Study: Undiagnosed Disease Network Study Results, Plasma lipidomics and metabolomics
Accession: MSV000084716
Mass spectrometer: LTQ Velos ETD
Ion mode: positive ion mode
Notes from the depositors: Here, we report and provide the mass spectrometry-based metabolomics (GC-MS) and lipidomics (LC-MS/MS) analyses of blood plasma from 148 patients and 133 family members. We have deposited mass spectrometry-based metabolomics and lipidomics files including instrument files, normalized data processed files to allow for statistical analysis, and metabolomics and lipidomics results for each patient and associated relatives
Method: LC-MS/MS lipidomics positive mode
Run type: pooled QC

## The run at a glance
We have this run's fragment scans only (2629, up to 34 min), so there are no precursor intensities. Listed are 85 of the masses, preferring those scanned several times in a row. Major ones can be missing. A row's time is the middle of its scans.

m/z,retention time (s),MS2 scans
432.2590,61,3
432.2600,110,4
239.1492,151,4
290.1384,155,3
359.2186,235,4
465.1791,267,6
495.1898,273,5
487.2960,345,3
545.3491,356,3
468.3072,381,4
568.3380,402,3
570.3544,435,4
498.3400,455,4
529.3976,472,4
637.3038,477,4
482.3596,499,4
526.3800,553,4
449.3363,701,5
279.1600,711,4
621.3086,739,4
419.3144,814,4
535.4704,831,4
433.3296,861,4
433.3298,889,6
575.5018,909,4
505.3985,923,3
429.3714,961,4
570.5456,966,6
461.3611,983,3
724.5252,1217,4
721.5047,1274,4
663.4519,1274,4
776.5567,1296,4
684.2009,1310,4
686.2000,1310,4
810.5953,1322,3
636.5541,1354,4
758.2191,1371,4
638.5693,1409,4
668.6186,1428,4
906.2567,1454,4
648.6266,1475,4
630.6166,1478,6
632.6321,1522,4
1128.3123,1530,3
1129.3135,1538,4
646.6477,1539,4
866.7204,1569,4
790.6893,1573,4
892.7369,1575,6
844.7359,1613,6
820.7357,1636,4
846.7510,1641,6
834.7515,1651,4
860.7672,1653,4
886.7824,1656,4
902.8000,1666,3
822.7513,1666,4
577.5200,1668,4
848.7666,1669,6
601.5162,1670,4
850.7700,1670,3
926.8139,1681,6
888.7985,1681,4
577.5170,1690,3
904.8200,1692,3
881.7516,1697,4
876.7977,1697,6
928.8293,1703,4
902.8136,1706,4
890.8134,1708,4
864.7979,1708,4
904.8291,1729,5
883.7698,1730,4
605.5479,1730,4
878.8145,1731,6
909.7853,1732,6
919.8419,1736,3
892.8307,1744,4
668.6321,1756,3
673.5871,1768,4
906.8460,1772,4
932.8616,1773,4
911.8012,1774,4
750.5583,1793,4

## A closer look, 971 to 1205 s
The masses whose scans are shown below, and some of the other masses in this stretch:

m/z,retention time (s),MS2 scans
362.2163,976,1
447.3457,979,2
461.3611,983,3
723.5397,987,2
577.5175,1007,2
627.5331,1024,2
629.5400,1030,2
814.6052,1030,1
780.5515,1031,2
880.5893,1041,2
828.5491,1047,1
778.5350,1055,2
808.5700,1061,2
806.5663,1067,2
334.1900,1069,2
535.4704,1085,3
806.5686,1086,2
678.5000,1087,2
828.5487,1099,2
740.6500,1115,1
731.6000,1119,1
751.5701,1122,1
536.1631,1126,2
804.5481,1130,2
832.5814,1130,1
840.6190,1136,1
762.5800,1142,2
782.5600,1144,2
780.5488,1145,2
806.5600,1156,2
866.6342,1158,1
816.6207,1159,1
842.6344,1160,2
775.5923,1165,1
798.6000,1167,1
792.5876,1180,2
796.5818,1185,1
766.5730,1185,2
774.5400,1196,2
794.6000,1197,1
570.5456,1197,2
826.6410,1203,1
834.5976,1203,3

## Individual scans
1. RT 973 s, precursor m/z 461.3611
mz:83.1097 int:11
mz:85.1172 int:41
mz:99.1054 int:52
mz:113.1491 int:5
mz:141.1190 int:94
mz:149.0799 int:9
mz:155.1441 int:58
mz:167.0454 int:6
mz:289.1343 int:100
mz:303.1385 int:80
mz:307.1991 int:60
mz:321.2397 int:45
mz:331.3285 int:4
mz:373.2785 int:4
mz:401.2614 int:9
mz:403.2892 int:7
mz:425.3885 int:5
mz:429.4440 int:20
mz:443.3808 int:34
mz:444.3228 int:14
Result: Best ion formula, uncertain: C29H49O4+. This scan alone may not settle the call. Some main peaks are unassigned, so the spectrum may be mixed.

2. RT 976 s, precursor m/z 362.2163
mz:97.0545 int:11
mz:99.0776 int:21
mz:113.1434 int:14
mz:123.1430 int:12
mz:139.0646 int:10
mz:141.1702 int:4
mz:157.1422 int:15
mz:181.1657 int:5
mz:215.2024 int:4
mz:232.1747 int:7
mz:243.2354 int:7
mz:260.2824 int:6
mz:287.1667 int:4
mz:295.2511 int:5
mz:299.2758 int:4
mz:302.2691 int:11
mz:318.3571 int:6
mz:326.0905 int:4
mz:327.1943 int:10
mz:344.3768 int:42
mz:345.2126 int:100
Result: Composition C17H32NO7+; not identified further. This scan alone may not settle the call.

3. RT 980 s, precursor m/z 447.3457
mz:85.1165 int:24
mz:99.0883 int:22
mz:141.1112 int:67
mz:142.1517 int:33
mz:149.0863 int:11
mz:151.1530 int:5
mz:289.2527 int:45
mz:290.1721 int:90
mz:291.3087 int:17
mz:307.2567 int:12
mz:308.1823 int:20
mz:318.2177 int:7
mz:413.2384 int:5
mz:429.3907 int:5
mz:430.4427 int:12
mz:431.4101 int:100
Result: Best ion formula, uncertain: C28H47O4+. This scan alone may not settle the call. Some main peaks are unassigned, so the spectrum may be mixed.

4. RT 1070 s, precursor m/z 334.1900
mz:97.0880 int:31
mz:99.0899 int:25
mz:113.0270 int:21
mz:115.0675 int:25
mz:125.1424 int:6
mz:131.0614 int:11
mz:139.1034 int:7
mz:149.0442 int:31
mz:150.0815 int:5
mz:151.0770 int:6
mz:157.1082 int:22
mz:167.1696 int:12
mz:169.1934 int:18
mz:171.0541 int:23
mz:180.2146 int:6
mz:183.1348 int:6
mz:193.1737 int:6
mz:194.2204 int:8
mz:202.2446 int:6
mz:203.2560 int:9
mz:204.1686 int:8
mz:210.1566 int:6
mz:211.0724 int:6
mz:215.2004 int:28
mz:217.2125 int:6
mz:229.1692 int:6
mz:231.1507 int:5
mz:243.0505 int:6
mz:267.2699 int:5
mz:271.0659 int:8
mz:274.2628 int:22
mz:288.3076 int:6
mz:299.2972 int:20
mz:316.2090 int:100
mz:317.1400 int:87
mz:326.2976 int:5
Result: Low-mass fragments fit 157.1082 C6H13N4O+.

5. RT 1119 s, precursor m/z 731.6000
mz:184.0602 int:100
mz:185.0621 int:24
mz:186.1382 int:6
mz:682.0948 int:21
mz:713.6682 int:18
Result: Best ion formula, uncertain: C41H84N2O6P+. This scan alone may not settle the call.

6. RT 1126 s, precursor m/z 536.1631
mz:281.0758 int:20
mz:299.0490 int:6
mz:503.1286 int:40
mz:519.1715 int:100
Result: Reads as siloxane background ion. This scan alone may not settle the call.

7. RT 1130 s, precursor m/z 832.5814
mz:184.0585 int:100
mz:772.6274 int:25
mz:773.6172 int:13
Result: Best ion formula, uncertain: C48H83NO8P+. This scan alone may not settle the call.

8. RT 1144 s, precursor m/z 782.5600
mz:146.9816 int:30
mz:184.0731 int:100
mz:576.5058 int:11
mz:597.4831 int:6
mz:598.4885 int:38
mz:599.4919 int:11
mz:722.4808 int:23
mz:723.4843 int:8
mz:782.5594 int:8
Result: Best ion formula, uncertain: C42H82NNaO8P+. Likely class: Glycerophospholipids.
Annotated peaks: m/z 146.9816 C2H5NaO4P+ | m/z 782.5594 C42H82NNaO8P+ (precursor)

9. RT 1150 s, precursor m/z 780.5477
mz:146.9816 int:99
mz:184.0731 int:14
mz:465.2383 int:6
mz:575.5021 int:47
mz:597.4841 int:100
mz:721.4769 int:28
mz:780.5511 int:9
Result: Ion C42H80NNaO8P+, likely [M+Na]+ of C42H80NO8P; structure open. Likely class: Glycerophospholipids.
Annotated peaks: m/z 146.9816 C2H5NaO4P+ | m/z 465.2383 C23H39NaO6P+ | m/z 721.4769 C39H71NaO8P+ loss of C3H9N | m/z 780.5511 C42H80NNaO8P+ (precursor)

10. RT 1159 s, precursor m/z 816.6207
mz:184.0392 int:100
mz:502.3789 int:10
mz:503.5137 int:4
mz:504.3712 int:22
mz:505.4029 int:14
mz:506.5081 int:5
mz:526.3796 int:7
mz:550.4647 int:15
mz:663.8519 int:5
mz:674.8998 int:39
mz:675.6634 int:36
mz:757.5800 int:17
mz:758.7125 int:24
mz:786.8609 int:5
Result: Best ion formula, uncertain: C44H87N3O8P+. Another ion of the same compound would help confirm this.
Annotated peaks: m/z 184.0392 C11H6NO2+

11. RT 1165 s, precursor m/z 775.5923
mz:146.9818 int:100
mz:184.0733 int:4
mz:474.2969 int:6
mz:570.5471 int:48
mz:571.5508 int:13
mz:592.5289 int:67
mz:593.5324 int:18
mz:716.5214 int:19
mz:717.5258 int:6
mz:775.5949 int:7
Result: Best ion formula, uncertain: C42H84N2O8P+. Likely class: Glycerophospholipids. This scan alone may not settle the call.
Annotated peaks: m/z 184.0733 C5H15NO4P+ | m/z 474.2969 C24H45NO6P+ | m/z 592.5289 C37H70NO4+ | m/z 716.5214 C39H75NO8P+ loss of C3H9N | m/z 775.5949 C42H84N2O8P+ (precursor)

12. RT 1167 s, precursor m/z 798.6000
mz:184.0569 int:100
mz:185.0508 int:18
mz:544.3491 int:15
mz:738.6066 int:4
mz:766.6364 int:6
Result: Best ion formula, uncertain: C45H85NO8P+. This scan alone may not settle the call.

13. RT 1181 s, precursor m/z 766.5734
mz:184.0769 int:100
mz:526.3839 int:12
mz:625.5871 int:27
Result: Best ion formula, uncertain: C44H81NO7P+. This scan alone may not settle the call.

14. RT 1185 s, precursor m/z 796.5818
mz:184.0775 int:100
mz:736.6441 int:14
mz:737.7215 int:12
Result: Composition C45H83NO8P+; not identified further. This scan alone may not settle the call.

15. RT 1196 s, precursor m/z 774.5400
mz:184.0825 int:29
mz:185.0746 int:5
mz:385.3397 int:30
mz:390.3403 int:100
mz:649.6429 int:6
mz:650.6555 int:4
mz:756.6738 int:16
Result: Best ion formula, uncertain: C45H77NO7P+. This scan alone may not settle the call.

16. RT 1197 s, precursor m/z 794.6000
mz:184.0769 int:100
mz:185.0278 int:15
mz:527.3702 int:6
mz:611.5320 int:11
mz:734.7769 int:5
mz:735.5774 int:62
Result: Best ion formula, uncertain: C46H85NO7P+. This scan alone may not settle the call.

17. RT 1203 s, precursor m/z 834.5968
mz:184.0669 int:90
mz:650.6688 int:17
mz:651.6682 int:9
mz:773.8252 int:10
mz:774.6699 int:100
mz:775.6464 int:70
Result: Composition C48H85NO8P+; not identified further. This scan alone may not settle the call. Some main peaks are unassigned, so the spectrum may be mixed.

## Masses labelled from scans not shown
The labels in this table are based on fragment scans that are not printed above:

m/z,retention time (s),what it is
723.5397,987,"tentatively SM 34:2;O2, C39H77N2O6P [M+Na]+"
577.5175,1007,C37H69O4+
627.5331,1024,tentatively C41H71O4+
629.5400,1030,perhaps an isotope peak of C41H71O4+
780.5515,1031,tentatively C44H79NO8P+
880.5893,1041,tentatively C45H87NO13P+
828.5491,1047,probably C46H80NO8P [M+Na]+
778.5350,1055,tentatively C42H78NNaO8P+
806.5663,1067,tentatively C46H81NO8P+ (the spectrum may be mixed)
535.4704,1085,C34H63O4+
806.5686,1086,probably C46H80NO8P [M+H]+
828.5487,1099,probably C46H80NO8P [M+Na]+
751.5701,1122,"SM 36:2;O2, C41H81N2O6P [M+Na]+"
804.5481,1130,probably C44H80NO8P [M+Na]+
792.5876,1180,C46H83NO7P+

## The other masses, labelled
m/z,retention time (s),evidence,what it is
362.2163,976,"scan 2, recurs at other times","probably C17H32NO7+ (perhaps background, or a peak's tail)"
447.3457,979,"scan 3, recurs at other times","tentatively C28H47O4+ (the spectrum may be mixed) (perhaps background, or a peak's tail)"
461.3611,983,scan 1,tentatively C29H49O4+ (the spectrum may be mixed)
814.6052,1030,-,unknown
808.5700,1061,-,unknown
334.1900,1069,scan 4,unknown
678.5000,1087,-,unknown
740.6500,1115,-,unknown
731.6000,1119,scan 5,tentatively C41H84N2O6P+
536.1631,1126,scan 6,probably a siloxane background ion
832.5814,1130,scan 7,tentatively C48H83NO8P+
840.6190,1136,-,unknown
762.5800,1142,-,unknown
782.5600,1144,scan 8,tentatively C42H82NNaO8P+
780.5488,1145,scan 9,probably C42H80NO8P [M+Na]+
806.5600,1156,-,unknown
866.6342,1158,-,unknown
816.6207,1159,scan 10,tentatively C44H87N3O8P+
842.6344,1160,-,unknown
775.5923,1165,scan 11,tentatively C42H84N2O8P+
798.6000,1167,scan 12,tentatively C45H85NO8P+
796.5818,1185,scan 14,probably C45H83NO8P+
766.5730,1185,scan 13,tentatively C44H81NO7P+
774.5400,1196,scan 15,tentatively C45H77NO7P+
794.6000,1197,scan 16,tentatively C46H85NO7P+
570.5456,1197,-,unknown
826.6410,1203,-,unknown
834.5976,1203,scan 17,probably C48H85NO8P+ (the spectrum may be mixed)